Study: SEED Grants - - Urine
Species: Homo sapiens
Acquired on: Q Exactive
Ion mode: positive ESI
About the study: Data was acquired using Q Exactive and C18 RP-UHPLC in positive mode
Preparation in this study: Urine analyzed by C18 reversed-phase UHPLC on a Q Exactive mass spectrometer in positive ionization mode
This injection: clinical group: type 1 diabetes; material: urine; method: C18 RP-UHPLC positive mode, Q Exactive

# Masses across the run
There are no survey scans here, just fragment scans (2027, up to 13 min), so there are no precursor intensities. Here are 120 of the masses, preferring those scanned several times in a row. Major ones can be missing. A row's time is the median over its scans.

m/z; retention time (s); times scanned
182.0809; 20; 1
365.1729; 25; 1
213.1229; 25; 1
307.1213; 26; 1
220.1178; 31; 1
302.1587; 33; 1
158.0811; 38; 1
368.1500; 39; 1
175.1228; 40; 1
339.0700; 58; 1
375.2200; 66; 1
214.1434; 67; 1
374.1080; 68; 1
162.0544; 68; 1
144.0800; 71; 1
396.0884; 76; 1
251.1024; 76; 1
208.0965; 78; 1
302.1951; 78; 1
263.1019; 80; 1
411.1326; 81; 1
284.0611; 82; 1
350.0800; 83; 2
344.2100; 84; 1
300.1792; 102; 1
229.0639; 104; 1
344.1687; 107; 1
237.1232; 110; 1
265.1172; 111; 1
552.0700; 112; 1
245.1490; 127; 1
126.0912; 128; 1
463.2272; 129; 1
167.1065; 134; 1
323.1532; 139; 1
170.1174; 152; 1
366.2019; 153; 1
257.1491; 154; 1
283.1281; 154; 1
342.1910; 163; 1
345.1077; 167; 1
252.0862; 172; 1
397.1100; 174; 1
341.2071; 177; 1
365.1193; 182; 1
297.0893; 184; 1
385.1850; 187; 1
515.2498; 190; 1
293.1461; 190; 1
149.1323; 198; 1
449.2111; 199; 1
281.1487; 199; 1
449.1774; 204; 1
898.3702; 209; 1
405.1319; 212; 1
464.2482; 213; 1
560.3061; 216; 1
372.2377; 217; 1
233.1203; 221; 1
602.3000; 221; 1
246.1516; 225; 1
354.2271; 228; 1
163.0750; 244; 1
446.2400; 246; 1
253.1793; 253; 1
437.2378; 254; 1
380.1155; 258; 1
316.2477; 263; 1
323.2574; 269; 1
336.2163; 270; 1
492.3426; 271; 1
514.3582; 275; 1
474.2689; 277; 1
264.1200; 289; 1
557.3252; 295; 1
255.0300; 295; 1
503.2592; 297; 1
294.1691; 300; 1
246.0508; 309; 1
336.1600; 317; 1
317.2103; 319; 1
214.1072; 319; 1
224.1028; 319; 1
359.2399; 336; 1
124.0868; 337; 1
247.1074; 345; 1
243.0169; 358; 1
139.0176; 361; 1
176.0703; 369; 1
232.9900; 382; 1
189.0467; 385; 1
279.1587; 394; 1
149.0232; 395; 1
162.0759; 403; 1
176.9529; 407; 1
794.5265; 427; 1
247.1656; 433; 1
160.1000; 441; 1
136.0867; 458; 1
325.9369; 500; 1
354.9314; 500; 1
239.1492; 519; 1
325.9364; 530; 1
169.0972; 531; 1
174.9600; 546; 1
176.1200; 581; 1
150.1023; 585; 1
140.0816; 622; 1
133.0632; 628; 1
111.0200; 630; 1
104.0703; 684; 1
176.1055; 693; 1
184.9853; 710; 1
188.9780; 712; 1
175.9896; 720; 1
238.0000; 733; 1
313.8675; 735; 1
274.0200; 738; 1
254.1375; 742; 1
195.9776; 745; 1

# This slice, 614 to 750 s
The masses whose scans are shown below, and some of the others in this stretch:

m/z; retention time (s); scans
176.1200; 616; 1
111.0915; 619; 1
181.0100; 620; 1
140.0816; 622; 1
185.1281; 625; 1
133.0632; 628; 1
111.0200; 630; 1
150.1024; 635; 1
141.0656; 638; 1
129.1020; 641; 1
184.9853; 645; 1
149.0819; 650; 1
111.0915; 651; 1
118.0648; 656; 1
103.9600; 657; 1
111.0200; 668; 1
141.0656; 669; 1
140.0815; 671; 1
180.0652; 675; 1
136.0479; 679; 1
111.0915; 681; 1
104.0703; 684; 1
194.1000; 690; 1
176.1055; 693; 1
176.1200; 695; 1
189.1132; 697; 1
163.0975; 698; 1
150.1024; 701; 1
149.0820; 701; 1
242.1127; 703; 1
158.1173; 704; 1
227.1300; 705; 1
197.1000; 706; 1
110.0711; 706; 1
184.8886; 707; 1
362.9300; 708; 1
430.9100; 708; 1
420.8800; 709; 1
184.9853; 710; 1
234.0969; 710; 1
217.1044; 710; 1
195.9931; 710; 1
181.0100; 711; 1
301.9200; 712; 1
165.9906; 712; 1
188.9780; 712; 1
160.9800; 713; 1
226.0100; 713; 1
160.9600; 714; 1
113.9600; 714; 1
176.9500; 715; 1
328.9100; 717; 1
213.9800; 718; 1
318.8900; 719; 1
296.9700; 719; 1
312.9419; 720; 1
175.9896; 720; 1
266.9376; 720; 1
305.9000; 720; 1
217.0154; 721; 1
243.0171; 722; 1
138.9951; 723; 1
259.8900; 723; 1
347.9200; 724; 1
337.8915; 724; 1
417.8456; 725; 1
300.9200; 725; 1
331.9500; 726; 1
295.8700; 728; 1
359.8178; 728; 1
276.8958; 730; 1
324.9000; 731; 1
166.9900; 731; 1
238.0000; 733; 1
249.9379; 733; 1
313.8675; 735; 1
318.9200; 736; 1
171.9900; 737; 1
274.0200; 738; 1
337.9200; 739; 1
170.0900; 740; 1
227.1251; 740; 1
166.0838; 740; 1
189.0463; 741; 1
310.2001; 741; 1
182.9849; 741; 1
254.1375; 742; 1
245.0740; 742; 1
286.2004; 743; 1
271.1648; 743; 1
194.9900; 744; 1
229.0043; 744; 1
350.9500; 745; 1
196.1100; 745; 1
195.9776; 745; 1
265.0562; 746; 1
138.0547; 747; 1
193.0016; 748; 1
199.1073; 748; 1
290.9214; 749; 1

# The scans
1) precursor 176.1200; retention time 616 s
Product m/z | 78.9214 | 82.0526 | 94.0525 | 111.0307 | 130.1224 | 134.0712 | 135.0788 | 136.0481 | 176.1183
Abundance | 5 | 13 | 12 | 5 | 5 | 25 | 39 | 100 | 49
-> Ion C10H14N3+, likely [M+H]+ of C10H13N3; structure open.

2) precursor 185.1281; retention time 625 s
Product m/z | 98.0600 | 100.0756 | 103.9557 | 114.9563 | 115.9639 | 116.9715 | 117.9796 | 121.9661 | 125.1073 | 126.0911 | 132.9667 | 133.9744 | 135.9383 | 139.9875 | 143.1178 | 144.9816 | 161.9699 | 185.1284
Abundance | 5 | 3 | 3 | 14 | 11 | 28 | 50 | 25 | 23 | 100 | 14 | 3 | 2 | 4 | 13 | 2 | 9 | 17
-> Fragments: 143.1178 C7H15N2O+, 126.0911 C7H12NO+, 125.1073 C7H13N2+. [M+H]+ of C9H16N2O2; best candidate, uncertain: N-[3-(2-oxopyrrolidin-1-yl)propyl]acetamide, CC(=O)NCCCN1CCCC1=O.

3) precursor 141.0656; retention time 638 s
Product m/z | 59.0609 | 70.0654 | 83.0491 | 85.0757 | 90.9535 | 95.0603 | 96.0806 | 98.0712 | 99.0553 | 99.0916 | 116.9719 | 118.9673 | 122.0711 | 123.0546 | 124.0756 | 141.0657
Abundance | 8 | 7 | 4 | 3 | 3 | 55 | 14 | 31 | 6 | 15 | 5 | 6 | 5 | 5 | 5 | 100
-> Fragment formulas: 95.0603 C5H7N2+, 59.0609 C2H7N2+. Ion C6H9N2O2+, likely [M+H]+ of C6H8N2O2; structure open.
Candidates for C6H8N2O2 [M+H]+, with the chance of each:
- Methylimidazoleacetic acid, Cn1cnc(CC(=O)O)c1 45%
- imidazole propionate, O=C(O)CCc1c[nH]cn1 8%
- none of these 47%

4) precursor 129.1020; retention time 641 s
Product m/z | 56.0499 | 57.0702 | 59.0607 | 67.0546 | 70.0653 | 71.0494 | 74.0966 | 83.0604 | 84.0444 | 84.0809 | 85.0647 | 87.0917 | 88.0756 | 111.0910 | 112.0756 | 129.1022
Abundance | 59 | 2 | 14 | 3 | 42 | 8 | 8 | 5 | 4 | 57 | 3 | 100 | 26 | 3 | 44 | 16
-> Assigned product ions: 87.0917 C4H11N2+, 84.0809 C5H10N+, 56.0499 C3H6N+. Composition C6H13N2O+; not identified further.

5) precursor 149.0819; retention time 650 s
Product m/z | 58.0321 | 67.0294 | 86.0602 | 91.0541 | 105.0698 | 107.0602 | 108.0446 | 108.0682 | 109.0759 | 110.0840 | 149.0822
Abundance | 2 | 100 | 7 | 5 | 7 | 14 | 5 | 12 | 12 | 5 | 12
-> Fragments: 109.0759 C6H9N2+, 107.0602 C6H7N2+, 67.0294 C3H3N2+. Composition C7H9N4+; not identified further.

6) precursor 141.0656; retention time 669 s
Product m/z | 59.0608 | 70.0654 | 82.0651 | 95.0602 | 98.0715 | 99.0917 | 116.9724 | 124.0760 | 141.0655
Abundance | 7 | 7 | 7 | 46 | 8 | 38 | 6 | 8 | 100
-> Assigned product ions: 95.0602 C5H7N2+, 82.0651 C5H8N+. Ion C6H9N2O2+, likely [M+H]+ of C6H8N2O2; structure open.
Candidates for C6H8N2O2 [M+H]+, with the chance of each:
- Methylimidazoleacetic acid, Cn1cnc(CC(=O)O)c1 45%
- imidazole propionate, O=C(O)CCc1c[nH]cn1 8%
- none of these 47%

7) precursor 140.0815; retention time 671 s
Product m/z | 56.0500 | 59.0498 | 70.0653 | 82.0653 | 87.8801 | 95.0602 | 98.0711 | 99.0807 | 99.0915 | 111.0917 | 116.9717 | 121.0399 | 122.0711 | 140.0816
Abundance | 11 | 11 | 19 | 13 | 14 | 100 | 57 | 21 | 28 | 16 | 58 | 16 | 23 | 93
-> Peaks explained: 122.0711 C6H8N3+, 98.0711 C4H8N3+, 95.0602 C5H7N2+. Ion C6H10N3O+, likely [M+H]+ of C6H9N3O; structure open.

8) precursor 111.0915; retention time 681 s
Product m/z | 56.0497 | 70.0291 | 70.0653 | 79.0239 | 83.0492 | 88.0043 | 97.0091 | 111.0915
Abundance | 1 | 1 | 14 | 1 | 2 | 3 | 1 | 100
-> Composition C6H11N2+; not identified further. This scan alone may not settle the call.

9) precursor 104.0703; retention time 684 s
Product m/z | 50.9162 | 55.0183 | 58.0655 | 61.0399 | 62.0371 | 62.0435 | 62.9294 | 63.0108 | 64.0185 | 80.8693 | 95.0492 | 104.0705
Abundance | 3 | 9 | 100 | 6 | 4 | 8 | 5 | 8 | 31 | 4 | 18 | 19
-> Peaks explained: 58.0655 C3H8N+, 55.0183 C3H3O+. Ion C4H10NO2+, likely [M+H]+ of C4H9NO2; structure open. Likely class: Carboxylic acids and derivatives.
Candidates for C4H9NO2 [M+H]+, with the chance of each:
- 2-aminobutyric acid, CCC(N)C(=O)O 21%
- Dimethylglycine, CN(C)CC(=O)O 8%
- none of these 71%

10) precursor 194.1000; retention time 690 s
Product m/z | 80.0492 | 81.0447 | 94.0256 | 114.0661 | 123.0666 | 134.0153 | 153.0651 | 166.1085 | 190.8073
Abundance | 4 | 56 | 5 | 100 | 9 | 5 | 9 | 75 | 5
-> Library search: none. Formula: undetermined. Small ions: 114.0661 C4H8N3O+, 81.0447 C4H5N2+.

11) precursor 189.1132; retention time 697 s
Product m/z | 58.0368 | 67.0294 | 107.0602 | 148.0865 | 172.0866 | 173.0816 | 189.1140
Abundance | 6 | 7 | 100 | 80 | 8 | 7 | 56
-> Peaks explained: 173.0816 C9H9N4+, 172.0866 C10H10N3+, 148.0865 C8H10N3+, 107.0602 C6H7N2+, 67.0294 C3H3N2+. Composition C10H13N4+; not identified further.

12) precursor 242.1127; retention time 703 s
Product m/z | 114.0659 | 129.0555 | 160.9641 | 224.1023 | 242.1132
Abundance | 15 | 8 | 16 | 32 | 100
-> Fragment formulas: 224.1023 C10H14N3O3+, 129.0555 C6H9O3+, 114.0659 C4H8N3O+. Ion C10H16N3O4+, likely [M+H]+ of C10H15N3O4; structure open.

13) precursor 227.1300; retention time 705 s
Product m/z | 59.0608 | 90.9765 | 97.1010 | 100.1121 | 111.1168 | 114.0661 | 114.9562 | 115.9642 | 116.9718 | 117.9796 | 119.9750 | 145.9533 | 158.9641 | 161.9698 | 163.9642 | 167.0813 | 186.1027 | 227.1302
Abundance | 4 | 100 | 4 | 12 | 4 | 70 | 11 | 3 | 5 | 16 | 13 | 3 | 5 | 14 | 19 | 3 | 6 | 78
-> Possibly a dimer of the ion at 114.0661. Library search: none. Formula: undetermined. Small ions: 100.1121 C6H14N+.

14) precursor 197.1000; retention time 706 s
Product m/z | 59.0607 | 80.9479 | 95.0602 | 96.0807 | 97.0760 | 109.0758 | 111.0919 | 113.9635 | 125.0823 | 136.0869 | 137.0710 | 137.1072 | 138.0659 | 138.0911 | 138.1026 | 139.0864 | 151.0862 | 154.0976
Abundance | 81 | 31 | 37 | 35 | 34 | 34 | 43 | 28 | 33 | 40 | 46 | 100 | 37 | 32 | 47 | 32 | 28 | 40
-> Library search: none. Formula: undetermined. Small ions: 137.1072 C8H13N2+, 97.0760 C5H9N2+, 59.0607 C2H7N2+.

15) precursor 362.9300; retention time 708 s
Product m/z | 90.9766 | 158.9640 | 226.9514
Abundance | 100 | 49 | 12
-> Likely salt cluster ion.

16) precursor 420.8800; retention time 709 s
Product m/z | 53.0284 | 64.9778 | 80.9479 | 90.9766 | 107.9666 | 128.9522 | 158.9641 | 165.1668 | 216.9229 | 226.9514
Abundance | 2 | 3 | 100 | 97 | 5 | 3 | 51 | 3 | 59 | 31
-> Likely inorganic or metal-containing ion.

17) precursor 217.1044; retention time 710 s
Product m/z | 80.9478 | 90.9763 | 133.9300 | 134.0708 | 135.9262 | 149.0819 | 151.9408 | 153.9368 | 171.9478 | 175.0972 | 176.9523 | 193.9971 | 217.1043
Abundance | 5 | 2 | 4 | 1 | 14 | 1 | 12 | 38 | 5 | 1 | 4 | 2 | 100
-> Likely inorganic or metal-containing ion.

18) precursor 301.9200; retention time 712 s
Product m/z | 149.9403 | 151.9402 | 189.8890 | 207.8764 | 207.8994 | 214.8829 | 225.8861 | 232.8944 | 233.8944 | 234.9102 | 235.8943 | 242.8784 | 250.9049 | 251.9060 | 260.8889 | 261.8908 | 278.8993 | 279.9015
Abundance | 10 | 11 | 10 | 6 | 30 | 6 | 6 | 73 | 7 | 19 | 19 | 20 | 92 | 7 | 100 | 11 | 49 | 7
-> Likely inorganic or metal-containing ion.

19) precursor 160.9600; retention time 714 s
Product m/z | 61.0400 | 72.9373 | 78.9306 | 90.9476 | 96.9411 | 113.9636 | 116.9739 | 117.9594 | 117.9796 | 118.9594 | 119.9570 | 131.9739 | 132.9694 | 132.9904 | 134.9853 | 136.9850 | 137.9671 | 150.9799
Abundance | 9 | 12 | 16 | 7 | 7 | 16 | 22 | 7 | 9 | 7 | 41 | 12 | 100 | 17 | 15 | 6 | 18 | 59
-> Likely inorganic or metal-containing ion.

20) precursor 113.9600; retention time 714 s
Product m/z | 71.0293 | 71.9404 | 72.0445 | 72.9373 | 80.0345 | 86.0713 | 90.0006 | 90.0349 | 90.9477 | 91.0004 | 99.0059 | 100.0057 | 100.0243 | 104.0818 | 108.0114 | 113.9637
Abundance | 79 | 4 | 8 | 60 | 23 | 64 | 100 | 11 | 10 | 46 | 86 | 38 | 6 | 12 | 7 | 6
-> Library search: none. Formula: undetermined.

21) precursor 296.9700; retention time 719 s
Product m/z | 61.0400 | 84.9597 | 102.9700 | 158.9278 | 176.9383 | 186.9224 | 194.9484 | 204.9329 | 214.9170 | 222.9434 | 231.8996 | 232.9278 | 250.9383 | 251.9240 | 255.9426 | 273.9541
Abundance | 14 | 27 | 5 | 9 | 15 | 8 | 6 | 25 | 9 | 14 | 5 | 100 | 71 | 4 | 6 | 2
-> Likely inorganic or metal-containing ion.

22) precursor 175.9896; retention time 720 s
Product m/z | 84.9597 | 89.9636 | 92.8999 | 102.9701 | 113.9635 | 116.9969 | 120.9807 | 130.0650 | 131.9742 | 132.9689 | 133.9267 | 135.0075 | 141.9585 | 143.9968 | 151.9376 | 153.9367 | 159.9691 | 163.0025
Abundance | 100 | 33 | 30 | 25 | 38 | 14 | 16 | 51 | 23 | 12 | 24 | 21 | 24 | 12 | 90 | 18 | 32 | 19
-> Likely inorganic or metal-containing ion.

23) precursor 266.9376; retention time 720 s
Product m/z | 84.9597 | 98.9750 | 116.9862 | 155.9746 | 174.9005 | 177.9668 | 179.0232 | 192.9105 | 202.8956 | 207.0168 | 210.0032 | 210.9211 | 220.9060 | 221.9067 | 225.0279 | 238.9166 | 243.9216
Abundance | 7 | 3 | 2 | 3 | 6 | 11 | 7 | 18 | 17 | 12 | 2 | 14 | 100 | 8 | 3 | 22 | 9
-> Likely inorganic or metal-containing ion.

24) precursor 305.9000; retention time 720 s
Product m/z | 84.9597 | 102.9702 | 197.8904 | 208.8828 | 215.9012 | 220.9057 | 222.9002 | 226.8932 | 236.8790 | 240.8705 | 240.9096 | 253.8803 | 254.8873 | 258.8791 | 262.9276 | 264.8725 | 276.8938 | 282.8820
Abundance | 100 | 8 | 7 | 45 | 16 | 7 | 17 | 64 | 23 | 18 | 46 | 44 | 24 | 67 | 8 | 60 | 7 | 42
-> Likely inorganic or metal-containing ion. This scan alone may not settle the call.

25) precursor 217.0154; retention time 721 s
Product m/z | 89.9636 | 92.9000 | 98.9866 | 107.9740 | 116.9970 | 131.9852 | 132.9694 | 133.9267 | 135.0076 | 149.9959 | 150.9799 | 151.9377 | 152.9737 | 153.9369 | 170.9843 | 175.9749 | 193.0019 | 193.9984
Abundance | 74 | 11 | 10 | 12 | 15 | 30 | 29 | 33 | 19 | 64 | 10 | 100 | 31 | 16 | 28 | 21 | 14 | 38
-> Likely inorganic or metal-containing ion. This scan alone may not settle the call.

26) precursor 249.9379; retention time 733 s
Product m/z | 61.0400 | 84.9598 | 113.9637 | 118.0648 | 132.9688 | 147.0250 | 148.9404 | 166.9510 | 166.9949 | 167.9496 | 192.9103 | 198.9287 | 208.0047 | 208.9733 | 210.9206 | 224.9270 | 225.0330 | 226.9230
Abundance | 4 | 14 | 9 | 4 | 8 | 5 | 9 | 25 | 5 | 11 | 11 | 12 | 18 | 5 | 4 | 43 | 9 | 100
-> Likely inorganic or metal-containing ion.

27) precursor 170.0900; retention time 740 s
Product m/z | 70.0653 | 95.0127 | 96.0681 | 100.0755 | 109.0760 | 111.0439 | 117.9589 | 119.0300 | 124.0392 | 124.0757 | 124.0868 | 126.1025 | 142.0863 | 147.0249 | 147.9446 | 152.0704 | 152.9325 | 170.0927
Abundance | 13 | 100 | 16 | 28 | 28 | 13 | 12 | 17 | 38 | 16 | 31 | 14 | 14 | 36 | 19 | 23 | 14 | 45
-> Assigned product ions: 124.0868 C6H10N3+, 124.0392 C6H6NO2+, 109.0760 C6H9N2+, 95.0127 C5H3O2+. Ion C7H12N3O2+, likely [M+H]+ of C7H11N3O2; structure open.

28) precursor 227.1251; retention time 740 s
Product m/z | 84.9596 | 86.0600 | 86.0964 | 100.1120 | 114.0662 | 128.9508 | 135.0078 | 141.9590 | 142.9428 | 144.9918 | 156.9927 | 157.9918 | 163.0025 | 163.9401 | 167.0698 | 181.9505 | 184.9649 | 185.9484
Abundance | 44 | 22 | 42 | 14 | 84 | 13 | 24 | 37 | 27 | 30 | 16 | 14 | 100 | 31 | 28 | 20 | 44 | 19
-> Possibly a dimer of the ion at 114.0662. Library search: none. Formula: undetermined. Small ions: 86.0964 C5H12N+. Commonly read as 86.0964 (leucine or isoleucine immonium), though other structures fit.

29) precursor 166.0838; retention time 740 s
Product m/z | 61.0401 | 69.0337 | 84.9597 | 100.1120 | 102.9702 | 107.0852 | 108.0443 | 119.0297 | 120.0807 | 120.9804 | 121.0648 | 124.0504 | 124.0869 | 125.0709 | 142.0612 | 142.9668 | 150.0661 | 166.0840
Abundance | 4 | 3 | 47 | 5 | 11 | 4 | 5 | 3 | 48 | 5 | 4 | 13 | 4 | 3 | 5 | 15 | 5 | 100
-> Composition C7H13NNaO2+; not identified further. This ion alone may not settle the call.

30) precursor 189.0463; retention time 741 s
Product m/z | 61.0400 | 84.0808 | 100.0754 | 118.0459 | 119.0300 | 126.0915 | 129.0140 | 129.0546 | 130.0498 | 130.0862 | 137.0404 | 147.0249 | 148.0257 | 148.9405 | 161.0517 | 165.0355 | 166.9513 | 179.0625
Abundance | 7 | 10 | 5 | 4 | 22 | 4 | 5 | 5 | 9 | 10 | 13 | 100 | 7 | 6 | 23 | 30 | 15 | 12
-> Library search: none. Formula: undetermined. Precursor loses CO to 161.0517. Small ions: 130.0498 C5H8NO3+.

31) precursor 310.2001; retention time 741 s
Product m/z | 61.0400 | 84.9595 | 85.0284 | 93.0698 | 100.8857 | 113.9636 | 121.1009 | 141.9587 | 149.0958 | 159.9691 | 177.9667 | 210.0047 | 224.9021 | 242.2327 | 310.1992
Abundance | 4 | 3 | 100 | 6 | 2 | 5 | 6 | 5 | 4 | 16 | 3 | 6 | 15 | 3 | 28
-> Best ion formula, uncertain: C17H28NO4+. This scan alone may not settle the call.

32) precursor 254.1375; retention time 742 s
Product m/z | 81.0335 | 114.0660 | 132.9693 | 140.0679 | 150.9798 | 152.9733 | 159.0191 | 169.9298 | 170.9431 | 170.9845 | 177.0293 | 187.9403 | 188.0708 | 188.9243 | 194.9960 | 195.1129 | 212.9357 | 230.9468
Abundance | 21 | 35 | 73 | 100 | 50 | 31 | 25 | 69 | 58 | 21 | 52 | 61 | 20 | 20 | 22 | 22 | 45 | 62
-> Best ion formula, uncertain: C13H20NO4+. This ion alone may not settle the call. Much of the strong signal is not assigned to this ion.

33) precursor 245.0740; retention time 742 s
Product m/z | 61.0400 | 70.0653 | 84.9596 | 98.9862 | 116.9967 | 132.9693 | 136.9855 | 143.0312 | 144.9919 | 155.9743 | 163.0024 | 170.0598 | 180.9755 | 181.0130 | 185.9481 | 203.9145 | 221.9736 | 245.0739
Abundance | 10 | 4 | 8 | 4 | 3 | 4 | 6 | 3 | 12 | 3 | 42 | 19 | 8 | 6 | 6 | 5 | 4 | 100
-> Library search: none. Formula: undetermined.

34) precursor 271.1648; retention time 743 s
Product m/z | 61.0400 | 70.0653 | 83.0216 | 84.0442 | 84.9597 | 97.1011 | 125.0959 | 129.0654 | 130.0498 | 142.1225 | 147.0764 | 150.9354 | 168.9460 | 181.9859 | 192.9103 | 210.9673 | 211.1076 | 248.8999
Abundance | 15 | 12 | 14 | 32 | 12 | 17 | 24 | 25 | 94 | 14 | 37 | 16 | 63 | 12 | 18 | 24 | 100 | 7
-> Peaks explained: 211.1076 C10H15N2O3+, 147.0764 C5H11N2O3+, 130.0498 C5H8NO3+, 84.0442 C4H6NO+. Ion C13H23N2O4+, likely [M+H]+ of C13H22N2O4; structure open. Likely class: Carboxylic acids and derivatives.

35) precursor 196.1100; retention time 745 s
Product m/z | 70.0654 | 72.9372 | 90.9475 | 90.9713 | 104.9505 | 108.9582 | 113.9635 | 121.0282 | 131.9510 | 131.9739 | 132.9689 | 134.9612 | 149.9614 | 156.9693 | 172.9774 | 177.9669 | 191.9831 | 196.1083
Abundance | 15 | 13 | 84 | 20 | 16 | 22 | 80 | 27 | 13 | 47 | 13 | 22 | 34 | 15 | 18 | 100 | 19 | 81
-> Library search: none. Formula: undetermined. Small ions: 70.0654 C4H8N+.

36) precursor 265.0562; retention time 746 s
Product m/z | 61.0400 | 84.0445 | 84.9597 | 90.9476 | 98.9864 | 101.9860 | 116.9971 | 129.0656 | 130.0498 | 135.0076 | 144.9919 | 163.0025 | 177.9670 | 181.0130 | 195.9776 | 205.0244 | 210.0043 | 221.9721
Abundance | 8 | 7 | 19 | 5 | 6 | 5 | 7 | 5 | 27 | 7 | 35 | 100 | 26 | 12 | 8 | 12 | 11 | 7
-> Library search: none. Formula: undetermined. Small ions: 130.0498 C5H8NO3+, 129.0656 C5H9N2O2+, 84.0445 C4H6NO+.

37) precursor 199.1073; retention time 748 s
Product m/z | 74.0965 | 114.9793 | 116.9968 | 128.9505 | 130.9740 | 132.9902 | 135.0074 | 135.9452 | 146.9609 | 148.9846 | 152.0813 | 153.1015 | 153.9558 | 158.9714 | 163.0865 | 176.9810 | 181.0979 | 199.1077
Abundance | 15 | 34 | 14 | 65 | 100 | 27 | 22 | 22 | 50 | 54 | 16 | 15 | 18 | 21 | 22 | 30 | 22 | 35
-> Best ion formula, uncertain: C9H15N2O3+. The call may need more than this one scan. Much of the strong signal is not assigned to this ion.

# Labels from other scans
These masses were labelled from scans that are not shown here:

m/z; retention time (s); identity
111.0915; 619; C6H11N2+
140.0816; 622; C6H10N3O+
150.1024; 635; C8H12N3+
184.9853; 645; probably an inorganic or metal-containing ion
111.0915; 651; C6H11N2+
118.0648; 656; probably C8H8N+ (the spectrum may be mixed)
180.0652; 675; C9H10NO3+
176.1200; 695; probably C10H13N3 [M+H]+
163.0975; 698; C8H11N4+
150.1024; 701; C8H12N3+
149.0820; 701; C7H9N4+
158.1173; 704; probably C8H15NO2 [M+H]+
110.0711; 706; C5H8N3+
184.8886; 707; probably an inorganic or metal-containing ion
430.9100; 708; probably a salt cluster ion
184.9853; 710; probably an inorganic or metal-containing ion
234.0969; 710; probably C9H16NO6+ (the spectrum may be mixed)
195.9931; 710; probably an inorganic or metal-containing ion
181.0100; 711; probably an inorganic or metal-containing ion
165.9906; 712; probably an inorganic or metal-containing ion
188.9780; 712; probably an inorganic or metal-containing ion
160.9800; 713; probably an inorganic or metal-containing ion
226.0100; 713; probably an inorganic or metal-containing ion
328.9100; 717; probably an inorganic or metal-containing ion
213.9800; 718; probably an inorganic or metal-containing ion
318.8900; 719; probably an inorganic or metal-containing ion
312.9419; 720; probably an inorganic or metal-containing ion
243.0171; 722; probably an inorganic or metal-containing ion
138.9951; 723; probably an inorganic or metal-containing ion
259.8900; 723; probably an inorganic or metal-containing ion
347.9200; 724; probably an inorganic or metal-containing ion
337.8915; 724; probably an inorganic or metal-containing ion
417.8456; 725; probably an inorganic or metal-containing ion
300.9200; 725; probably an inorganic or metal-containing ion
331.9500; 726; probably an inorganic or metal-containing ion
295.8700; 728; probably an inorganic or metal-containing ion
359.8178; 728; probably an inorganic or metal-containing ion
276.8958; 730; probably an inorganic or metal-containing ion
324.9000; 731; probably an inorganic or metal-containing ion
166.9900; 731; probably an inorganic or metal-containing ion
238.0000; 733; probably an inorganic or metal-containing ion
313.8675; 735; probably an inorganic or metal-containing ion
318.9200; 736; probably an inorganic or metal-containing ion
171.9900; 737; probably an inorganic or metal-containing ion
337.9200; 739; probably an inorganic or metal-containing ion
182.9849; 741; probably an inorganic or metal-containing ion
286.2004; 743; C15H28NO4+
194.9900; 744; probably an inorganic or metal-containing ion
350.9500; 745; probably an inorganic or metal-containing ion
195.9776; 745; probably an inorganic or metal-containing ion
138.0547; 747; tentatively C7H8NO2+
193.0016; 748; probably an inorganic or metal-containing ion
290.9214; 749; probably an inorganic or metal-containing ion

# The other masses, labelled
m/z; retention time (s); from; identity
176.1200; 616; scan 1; probably C10H13N3 [M+H]+
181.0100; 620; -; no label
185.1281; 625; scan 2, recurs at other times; tentatively N-[3-(2-oxopyrrolidin-1-yl)propyl]acetamide, C9H16N2O2 [M+H]+ (perhaps background, or a peak's tail)
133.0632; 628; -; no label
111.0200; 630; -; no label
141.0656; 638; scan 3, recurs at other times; probably C6H8N2O2 [M+H]+ (perhaps background, or a peak's tail)
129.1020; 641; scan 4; C6H13N2O+
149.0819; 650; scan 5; C7H9N4+
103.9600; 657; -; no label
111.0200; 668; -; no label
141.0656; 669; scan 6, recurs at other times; probably C6H8N2O2 [M+H]+ (perhaps background, or a peak's tail)
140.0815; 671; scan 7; probably C6H9N3O [M+H]+
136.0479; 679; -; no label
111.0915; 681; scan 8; probably C6H11N2+
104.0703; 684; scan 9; probably C4H9NO2 [M+H]+
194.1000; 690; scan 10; no label
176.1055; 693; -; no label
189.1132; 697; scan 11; C10H13N4+
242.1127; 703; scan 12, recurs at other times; probably C10H15N3O4 [M+H]+ (perhaps background, or a peak's tail)
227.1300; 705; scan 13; no label
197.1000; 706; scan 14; no label
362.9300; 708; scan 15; probably a salt cluster ion
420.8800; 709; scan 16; probably an inorganic or metal-containing ion
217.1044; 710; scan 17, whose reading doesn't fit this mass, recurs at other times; no label (perhaps background, or a peak's tail)
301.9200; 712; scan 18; probably an inorganic or metal-containing ion
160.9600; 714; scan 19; probably an inorganic or metal-containing ion
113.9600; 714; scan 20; no label
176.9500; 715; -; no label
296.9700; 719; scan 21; probably an inorganic or metal-containing ion
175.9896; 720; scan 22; probably an inorganic or metal-containing ion
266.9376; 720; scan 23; probably an inorganic or metal-containing ion
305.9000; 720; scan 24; probably an inorganic or metal-containing ion
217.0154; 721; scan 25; probably an inorganic or metal-containing ion
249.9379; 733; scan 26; probably an inorganic or metal-containing ion
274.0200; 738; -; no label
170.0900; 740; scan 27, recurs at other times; probably C7H11N3O2 [M+H]+ (perhaps background, or a peak's tail)
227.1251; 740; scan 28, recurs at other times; no label (perhaps background, or a peak's tail)
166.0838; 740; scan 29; probably C7H13NNaO2+
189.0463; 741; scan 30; no label
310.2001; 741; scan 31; tentatively C17H28NO4+
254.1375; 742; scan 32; tentatively C13H20NO4+ (the spectrum may be mixed)
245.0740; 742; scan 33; no label
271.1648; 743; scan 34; probably C13H22N2O4 [M+H]+
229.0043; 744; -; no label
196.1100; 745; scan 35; no label
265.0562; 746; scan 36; no label
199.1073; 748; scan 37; tentatively C9H15N2O3+ (the spectrum may be mixed)